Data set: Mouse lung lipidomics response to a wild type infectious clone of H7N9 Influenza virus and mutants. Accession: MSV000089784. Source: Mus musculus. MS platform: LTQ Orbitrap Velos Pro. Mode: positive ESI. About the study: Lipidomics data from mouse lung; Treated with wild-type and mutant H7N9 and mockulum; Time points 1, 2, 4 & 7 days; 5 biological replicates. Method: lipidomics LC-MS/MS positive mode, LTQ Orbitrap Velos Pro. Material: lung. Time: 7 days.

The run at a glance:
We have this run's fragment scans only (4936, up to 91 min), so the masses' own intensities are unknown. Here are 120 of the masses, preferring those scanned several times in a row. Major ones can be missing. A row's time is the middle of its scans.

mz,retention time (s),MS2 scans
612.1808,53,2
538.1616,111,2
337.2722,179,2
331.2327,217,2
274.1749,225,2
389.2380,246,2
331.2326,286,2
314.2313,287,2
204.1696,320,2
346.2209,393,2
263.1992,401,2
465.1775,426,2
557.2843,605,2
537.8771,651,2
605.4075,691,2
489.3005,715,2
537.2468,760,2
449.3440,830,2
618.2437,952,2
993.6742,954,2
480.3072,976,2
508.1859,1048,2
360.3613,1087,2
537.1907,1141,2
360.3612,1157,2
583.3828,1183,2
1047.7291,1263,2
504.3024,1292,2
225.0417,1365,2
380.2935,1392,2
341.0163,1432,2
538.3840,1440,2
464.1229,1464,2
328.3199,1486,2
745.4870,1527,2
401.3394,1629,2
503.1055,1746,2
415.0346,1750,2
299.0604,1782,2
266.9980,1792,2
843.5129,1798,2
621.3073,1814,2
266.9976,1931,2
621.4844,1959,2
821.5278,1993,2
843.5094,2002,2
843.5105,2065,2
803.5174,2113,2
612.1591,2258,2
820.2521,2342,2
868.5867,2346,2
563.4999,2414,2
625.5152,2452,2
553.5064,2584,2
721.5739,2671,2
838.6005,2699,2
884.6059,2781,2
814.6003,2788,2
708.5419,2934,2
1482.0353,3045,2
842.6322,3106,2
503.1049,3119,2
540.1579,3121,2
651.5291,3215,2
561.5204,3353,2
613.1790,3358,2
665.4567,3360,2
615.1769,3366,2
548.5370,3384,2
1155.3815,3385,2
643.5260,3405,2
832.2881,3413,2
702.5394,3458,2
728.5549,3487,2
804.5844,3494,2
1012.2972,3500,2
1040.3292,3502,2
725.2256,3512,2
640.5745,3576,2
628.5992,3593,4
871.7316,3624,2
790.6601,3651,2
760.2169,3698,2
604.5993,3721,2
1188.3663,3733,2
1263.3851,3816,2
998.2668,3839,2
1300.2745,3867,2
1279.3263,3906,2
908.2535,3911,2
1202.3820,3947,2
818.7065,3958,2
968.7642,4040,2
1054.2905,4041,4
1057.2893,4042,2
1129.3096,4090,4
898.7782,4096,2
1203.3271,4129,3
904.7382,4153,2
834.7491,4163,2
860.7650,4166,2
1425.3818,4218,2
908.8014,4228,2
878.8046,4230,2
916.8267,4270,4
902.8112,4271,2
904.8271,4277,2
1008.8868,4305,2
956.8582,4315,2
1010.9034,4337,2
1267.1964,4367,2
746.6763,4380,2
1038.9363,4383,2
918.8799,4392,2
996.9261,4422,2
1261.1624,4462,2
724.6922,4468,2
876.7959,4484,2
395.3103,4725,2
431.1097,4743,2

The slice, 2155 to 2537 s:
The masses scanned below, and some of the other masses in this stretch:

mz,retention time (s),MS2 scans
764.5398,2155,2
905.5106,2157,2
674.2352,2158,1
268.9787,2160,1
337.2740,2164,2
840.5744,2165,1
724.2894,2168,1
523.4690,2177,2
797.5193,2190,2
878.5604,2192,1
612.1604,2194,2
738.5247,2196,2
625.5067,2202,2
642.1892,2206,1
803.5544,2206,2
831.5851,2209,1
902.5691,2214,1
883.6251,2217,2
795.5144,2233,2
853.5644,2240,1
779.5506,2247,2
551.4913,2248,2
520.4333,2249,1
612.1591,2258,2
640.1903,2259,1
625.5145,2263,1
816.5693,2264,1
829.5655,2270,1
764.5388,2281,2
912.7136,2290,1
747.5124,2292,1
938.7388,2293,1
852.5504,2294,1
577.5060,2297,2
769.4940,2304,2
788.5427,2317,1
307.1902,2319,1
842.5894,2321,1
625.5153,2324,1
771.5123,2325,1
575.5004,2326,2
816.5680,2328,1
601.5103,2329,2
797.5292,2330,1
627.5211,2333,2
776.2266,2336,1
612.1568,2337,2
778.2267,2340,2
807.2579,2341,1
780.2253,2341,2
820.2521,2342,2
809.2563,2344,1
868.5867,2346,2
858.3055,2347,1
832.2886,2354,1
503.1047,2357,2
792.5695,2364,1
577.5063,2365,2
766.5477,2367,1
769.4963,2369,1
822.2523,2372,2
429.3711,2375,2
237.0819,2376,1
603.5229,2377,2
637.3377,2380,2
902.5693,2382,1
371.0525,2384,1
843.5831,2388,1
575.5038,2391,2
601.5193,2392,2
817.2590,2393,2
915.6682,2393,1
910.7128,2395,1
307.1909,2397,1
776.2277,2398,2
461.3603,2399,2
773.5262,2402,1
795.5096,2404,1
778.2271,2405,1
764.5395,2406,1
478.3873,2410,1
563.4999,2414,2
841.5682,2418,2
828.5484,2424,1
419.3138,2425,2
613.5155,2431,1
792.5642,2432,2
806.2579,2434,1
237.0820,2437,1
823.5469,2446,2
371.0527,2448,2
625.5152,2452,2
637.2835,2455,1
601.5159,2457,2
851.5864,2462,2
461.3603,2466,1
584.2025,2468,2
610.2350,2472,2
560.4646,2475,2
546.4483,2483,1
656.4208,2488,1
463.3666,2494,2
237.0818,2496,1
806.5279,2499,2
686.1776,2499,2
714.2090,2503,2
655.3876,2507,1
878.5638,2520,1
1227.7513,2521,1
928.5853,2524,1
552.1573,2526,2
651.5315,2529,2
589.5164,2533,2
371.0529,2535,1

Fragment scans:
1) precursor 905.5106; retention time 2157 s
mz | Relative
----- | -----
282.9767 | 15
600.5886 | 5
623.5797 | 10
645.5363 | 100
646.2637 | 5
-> Lipid PI 38:6 (C47H79O13P, [M+Na]+); chains and positions are not fixed. A better scan would help confirm this.

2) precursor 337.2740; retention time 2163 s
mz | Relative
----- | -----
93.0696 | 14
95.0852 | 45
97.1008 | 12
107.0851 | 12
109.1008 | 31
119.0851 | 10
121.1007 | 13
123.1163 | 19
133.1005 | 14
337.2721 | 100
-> Likely the lipid MG 18:2 (C21H38O4, [M+H-H2O]+).
Peak formulas, by exact mass:
  m/z 93.0696 C7H9+
  m/z 95.0852 C7H11+
  m/z 97.1008 C7H13+
  m/z 107.0851 C8H11+
  m/z 109.1008 C8H13+
  m/z 119.0851 C9H11+
  m/z 121.1007 C9H13+
  m/z 123.1163 C9H15+
  m/z 133.1005 C10H13+
  m/z 337.2721 precursor

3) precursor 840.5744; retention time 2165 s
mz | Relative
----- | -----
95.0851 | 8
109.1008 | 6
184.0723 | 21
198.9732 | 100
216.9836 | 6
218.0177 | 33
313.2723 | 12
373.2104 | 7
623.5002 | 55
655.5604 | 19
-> Best ion formula, uncertain: C46H83NO10P+.
Peak formulas, by exact mass:
  m/z 95.0851 C7H11+
  m/z 109.1008 C8H13+
  m/z 184.0723 C5H15NO4P+
  m/z 313.2723 C19H37O3+
  m/z 655.5604 C43H75O4+ (loss of C3H8NO6P)

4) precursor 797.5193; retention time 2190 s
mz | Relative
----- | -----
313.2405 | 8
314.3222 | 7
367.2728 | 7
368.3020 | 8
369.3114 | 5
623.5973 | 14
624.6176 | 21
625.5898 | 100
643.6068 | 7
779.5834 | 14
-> Best ion formula, uncertain: C44H76O10P+. What was isolated is the M+2 isotope of that ion.

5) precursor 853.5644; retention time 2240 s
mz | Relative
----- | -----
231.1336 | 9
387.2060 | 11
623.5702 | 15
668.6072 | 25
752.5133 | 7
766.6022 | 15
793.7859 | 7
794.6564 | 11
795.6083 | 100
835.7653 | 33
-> Best ion formula, uncertain: C46H82N2O10P+. This ion alone may not settle the call. Much of the strong signal is not assigned to this ion.

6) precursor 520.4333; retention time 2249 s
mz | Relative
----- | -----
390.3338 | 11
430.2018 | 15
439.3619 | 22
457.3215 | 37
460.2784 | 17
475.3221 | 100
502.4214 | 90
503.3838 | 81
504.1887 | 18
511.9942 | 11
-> Best ion formula, uncertain: C32H58NO4+. Much of the strong signal is not assigned to this ion.

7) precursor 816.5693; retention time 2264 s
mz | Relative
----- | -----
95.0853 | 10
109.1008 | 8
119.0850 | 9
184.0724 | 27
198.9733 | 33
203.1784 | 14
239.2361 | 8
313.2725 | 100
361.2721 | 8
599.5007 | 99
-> Level 4: C44H83NO10P+.
Peak formulas, by exact mass:
  m/z 95.0853 C7H11+
  m/z 109.1008 C8H13+
  m/z 119.0850 C9H11+
  m/z 184.0724 C5H15NO4P+
  m/z 203.1784 C15H23+
  m/z 239.2361 C16H31O+
  m/z 313.2725 C19H37O3+
  m/z 361.2721 C23H37O3+
  m/z 599.5007 C39H67O4+

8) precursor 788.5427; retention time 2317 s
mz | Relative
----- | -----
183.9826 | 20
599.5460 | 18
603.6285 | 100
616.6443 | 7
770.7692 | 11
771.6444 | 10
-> Best ion formula, uncertain: C42H79NO10P+. A better scan would help confirm this. Much of the strong signal is not assigned to this ion.

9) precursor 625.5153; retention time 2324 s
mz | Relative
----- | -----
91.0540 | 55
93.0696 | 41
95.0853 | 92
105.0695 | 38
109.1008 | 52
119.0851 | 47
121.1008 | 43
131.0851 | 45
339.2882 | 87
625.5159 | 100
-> Ion formula C41H69O4+; adduct and structure open. Class: Glycerolipids.
Peak formulas, by exact mass:
  m/z 91.0540 C7H7+
  m/z 93.0696 C7H9+
  m/z 95.0853 C7H11+
  m/z 105.0695 C8H9+
  m/z 109.1008 C8H13+
  m/z 119.0851 C9H11+
  m/z 121.1008 C9H13+
  m/z 131.0851 C10H11+
  m/z 339.2882 C21H39O3+
  m/z 625.5159 precursor

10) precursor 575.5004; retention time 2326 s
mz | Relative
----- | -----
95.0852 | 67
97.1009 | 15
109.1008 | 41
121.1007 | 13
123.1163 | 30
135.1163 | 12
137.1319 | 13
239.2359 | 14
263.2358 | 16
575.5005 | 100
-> Ion formula C37H67O4+; adduct and structure open. Class: Glycerolipids.
Peak formulas, by exact mass:
  m/z 95.0852 C7H11+
  m/z 97.1009 C7H13+
  m/z 109.1008 C8H13+
  m/z 121.1007 C9H13+
  m/z 123.1163 C9H15+
  m/z 135.1163 C10H15+
  m/z 137.1319 C10H17+
  m/z 239.2359 C16H31O+
  m/z 263.2358 C18H31O+
  m/z 575.5005 precursor

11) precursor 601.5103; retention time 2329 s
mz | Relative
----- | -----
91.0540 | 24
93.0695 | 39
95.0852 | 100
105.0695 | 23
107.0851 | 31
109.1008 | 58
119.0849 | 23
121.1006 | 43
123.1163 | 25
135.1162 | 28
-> Low-mass fragments fit 135.1162 C10H15+, 123.1163 C9H15+, 121.1006 C9H13+, 119.0849 C9H11+, 109.1008 C8H13+, 107.0851 C8H11+, 105.0695 C8H9+, 95.0852 C7H11+, 93.0695 C7H9+, 91.0540 C7H7+. Often a marker: 91.0540 (benzyl or tropylium); isomers are possible. Candidate ion formulas, none certain: C34H69N2O6+ 0.42.

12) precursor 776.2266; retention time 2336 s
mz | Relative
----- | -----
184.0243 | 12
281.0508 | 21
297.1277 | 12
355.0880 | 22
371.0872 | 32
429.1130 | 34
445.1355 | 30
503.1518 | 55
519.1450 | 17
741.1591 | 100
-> Likely siloxane background ion. A better scan would help confirm this.

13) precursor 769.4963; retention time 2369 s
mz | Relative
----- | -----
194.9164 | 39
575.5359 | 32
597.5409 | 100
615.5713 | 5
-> Best ion formula, uncertain: C42H74O10P+.

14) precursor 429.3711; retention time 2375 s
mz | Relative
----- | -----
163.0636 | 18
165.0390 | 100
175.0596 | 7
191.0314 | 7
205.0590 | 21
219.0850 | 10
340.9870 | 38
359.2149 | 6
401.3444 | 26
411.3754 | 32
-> Ion formula C29H49O2+; adduct and structure open. A better scan would help confirm this. Much of the strong signal is not assigned to this ion.

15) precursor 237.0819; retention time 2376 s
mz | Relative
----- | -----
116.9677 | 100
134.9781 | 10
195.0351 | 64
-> Likely inorganic or metal-containing ion.

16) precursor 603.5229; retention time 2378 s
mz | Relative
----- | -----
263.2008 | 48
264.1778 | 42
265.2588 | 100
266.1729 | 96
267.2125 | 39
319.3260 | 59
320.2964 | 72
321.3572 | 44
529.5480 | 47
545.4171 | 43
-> Not annotated.

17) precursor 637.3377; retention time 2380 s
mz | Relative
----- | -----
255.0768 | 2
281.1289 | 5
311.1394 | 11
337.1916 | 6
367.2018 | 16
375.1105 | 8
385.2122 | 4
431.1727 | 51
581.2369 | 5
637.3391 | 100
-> Candidate ion formulas, none certain: C34H55O7P2+ 0.36.

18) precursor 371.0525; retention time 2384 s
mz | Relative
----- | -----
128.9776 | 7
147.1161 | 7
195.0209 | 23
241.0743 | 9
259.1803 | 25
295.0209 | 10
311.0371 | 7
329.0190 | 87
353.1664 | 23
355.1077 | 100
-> Likely metal adduct ion. A better scan would help confirm this.

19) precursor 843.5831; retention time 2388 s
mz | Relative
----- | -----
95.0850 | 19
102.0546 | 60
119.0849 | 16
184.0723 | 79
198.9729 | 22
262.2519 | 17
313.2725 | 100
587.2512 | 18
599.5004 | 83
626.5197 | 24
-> Low-mass fragments fit 119.0849 C9H11+, 102.0546 C4H8NO2+, 95.0850 C7H11+.

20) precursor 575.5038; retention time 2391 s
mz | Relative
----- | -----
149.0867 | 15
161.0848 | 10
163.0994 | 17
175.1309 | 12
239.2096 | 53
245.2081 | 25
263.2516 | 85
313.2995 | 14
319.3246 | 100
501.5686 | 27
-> No annotation.

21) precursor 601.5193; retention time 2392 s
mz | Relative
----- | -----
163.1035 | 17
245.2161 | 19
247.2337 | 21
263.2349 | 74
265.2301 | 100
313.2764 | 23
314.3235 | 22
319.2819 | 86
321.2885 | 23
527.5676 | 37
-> Best ion formula, uncertain: C39H69O4+. A better scan would help confirm this.

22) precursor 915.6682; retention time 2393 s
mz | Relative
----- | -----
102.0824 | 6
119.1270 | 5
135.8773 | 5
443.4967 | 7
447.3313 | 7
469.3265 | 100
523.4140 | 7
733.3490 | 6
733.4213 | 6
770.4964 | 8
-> Best ion formula, uncertain: C56H92NaO8+. A better scan would help confirm this.
Peak formulas, by exact mass:
  m/z 447.3313 C24H47O7+
  m/z 469.3265 C28H46NaO4+
  m/z 523.4140 C35H55O3+

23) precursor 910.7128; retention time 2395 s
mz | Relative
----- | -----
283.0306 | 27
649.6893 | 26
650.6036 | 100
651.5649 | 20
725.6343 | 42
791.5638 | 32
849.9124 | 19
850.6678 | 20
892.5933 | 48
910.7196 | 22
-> Best ion formula, uncertain: C56H96NO8+. This ion alone may not settle the call.

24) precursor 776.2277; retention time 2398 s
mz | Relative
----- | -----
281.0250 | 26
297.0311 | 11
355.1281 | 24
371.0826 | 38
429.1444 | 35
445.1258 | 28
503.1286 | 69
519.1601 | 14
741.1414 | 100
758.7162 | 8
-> Likely siloxane background ion. A better scan would help confirm this.

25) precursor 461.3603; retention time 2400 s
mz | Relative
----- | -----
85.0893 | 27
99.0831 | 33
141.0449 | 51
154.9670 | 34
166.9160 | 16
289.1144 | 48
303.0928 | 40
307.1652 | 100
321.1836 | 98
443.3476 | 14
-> Ion formula C29H49O4+; adduct and structure open. A better scan would help confirm this. Much of the strong signal is not assigned to this ion.

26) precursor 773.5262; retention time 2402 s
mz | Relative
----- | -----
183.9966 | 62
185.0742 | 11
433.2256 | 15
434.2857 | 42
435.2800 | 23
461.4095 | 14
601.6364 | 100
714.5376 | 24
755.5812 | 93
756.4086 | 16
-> Best ion formula, uncertain: C40H79NaO10P+. Much of the strong signal is not assigned to this ion.

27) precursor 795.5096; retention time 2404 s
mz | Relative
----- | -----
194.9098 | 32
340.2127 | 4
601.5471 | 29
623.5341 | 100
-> Best ion formula, uncertain: C44H76O10P+. A better scan would help confirm this.

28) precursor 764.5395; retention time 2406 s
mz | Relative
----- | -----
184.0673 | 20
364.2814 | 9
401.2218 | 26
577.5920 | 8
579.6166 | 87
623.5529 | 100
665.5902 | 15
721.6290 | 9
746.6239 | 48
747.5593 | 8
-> Best ion formula, uncertain: C40H79NO10P+.

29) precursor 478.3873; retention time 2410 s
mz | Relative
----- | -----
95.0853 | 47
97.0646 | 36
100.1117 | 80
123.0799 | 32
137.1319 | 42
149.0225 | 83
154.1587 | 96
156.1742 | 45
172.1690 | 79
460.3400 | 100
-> Low-mass fragments fit 172.1690 C10H22NO+, 156.1742 C10H22N+, 154.1587 C10H20N+, 137.1319 C10H17+, 123.0799 C8H11O+, 100.1117 C6H14N+, 97.0646 C6H9O+, 95.0853 C7H11+.

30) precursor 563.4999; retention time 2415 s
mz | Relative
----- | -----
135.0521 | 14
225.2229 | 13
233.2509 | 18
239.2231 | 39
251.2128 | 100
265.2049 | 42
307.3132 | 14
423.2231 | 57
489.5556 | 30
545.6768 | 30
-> Ion formula C36H67O4+; adduct and structure open. A better scan would help confirm this. Much of the strong signal is not assigned to this ion.

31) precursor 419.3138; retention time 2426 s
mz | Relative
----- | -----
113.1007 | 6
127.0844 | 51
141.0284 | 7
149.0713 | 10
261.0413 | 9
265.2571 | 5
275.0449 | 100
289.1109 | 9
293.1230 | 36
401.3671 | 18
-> Ion formula C26H43O4+; adduct and structure open. A better scan would help confirm this. Much of the strong signal is not assigned to this ion.

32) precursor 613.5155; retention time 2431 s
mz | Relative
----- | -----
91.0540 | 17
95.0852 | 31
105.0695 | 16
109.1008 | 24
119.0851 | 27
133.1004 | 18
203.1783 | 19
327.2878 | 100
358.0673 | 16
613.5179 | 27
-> Best ion formula, uncertain: C40H69O4+.
Peak formulas, by exact mass:
  m/z 91.0540 C7H7+
  m/z 95.0852 C7H11+
  m/z 105.0695 C8H9+
  m/z 109.1008 C8H13+
  m/z 119.0851 C9H11+
  m/z 133.1004 C10H13+
  m/z 203.1783 C15H23+
  m/z 327.2878 C20H39O3+
  m/z 613.5179 precursor

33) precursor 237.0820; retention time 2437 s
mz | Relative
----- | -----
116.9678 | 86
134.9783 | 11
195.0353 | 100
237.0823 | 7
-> Likely inorganic or metal-containing ion.

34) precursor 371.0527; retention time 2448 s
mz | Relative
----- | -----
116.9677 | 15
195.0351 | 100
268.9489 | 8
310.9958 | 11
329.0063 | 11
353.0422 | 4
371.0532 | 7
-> Likely metal adduct ion.

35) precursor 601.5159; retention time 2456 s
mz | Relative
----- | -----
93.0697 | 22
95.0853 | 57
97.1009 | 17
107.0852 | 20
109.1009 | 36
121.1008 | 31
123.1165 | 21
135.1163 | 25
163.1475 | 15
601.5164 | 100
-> Ion C39H69O4+, likely [M+H-H2O]+ of C39H70O5; structure open.
Peak formulas, by exact mass:
  m/z 93.0697 C7H9+
  m/z 95.0853 C7H11+
  m/z 97.1009 C7H13+
  m/z 107.0852 C8H11+
  m/z 109.1009 C8H13+
  m/z 121.1008 C9H13+
  m/z 123.1165 C9H15+
  m/z 135.1163 C10H15+
  m/z 163.1475 C12H19+
  m/z 601.5164 precursor

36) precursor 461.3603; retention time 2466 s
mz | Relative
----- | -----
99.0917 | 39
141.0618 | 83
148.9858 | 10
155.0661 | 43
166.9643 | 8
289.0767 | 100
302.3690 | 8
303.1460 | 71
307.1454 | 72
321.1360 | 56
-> Best ion formula, uncertain: C29H49O4+. This ion alone may not settle the call. Much of the strong signal is not assigned to this ion.

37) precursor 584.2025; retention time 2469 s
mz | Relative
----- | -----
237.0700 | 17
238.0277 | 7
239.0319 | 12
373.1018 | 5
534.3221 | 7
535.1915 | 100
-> Candidate ion formulas, none certain: C29H34N3O8S+ 0.13.

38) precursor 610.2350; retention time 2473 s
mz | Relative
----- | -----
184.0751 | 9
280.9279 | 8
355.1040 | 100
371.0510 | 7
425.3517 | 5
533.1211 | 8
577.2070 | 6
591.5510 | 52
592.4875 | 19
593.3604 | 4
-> Likely siloxane background ion. A better scan would help confirm this.

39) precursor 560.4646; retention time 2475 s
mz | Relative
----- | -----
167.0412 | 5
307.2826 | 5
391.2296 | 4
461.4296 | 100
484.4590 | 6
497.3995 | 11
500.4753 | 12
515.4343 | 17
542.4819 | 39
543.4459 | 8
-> Best ion formula, uncertain: C35H62NO4+. A better scan would help confirm this. Much of the strong signal is not assigned to this ion.

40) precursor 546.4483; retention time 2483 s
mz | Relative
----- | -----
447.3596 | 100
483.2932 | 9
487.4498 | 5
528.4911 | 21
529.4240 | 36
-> Best ion formula, uncertain: C34H60NO4+.
Peak formulas, by exact mass:
  m/z 447.3596 C32H47O+
  m/z 487.4498 C33H59O2+ (loss of CHNO2)
  m/z 529.4240 C34H57O4+ (loss of NH3)

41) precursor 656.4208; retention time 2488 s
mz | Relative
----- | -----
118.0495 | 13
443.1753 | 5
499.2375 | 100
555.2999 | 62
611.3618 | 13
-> Low-mass fragments fit 118.0495 C4H8NO3+. Candidate ion formulas, none certain: C31H62NO13+ 0.19.

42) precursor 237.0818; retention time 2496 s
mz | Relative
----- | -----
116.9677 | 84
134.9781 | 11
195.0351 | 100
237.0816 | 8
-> Likely inorganic or metal-containing ion.

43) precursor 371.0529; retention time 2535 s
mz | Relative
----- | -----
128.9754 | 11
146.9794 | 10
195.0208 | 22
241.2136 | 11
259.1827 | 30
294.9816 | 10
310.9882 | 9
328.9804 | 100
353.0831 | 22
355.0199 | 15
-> Likely metal adduct ion. A better scan would help confirm this.

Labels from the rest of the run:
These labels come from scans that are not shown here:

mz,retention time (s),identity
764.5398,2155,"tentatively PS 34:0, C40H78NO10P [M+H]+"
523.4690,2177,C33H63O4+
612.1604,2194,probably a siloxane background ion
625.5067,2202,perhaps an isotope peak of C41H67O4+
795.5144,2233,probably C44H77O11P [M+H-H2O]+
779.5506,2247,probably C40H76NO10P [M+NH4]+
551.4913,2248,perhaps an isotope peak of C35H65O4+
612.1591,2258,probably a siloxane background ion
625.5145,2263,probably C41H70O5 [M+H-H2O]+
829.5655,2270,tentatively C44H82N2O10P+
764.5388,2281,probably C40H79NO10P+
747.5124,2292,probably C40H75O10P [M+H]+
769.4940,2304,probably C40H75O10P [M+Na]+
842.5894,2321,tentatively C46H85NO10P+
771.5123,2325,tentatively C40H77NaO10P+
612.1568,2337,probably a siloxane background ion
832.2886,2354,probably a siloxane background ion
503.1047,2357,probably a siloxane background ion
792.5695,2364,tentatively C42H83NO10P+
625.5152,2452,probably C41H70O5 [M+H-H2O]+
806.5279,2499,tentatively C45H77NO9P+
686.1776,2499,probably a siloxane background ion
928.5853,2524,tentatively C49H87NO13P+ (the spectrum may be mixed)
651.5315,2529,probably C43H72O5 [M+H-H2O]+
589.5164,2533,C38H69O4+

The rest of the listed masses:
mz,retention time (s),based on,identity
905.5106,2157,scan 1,"likely PI 38:6, C47H79O13P [M+Na]+"
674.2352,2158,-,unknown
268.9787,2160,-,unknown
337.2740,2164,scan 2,"likely MG 18:2, C21H38O4 [M+H-H2O]+"
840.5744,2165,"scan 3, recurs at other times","tentatively C46H83NO10P+ (perhaps background, or a peak's tail)"
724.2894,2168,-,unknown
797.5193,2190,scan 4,perhaps an isotope peak of C44H76O10P+
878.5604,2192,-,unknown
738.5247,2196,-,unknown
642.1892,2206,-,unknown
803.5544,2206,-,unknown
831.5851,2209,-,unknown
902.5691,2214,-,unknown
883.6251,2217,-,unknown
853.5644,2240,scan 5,tentatively C46H82N2O10P+ (the spectrum may be mixed)
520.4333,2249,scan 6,tentatively C32H58NO4+ (the spectrum may be mixed)
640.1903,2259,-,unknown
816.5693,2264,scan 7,C44H83NO10P+
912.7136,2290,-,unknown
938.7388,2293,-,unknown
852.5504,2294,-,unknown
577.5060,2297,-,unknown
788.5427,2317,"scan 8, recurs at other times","tentatively C42H79NO10P+ (the spectrum may be mixed) (perhaps background, or a peak's tail)"
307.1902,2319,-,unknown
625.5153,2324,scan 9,C41H69O4+
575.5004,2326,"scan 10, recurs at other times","C37H67O4+ (perhaps background, or a peak's tail)"
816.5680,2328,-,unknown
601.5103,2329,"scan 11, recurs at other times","unknown (perhaps background, or a peak's tail)"
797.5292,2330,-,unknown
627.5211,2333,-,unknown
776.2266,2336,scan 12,probably a siloxane background ion
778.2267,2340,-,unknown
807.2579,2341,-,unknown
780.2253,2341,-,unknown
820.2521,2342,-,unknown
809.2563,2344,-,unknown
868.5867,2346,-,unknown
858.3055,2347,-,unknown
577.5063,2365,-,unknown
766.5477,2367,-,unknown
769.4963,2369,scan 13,tentatively C42H74O10P+
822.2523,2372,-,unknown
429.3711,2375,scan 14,probably C29H49O2+ (the spectrum may be mixed)
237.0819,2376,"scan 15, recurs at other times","probably an inorganic or metal-containing ion (perhaps background, or a peak's tail)"
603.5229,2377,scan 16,unknown
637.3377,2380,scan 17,unknown
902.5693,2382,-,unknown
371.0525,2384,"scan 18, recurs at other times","probably a metal adduct ion (perhaps background, or a peak's tail)"
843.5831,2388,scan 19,unknown
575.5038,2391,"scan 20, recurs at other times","unknown (perhaps background, or a peak's tail)"
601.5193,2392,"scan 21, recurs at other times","tentatively C39H69O4+ (perhaps background, or a peak's tail)"
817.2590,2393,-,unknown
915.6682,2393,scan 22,tentatively C56H92NaO8+
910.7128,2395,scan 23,tentatively C56H96NO8+
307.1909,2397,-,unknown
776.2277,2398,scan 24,probably a siloxane background ion
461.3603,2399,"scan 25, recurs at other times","probably C29H49O4+ (the spectrum may be mixed) (perhaps background, or a peak's tail)"
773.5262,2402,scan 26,tentatively C40H79NaO10P+ (the spectrum may be mixed)
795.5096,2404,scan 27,tentatively C44H76O10P+
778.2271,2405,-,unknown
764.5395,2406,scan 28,tentatively C40H79NO10P+
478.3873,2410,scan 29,unknown
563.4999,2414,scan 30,probably C36H67O4+ (the spectrum may be mixed)
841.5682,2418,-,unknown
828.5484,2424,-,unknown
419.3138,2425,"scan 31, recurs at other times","probably C26H43O4+ (the spectrum may be mixed) (perhaps background, or a peak's tail)"
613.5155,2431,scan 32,tentatively C40H69O4+
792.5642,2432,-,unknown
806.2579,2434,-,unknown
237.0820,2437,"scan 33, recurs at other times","probably an inorganic or metal-containing ion (perhaps background, or a peak's tail)"
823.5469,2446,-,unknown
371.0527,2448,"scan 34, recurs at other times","probably a metal adduct ion (perhaps background, or a peak's tail)"
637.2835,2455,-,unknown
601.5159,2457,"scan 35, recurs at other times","probably C39H70O5 [M+H-H2O]+ (perhaps background, or a peak's tail)"
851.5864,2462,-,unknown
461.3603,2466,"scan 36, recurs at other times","tentatively C29H49O4+ (the spectrum may be mixed) (perhaps background, or a peak's tail)"
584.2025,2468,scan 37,unknown
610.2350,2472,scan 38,probably a siloxane background ion
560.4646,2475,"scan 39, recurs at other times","tentatively C35H62NO4+ (the spectrum may be mixed) (perhaps background, or a peak's tail)"
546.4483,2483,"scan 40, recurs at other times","tentatively C34H60NO4+ (perhaps background, or a peak's tail)"
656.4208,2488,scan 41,unknown
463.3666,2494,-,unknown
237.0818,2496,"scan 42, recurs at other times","probably an inorganic or metal-containing ion (perhaps background, or a peak's tail)"
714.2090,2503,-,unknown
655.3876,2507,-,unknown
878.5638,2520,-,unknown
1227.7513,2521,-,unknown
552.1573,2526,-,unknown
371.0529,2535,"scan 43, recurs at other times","probably a metal adduct ion (perhaps background, or a peak's tail)"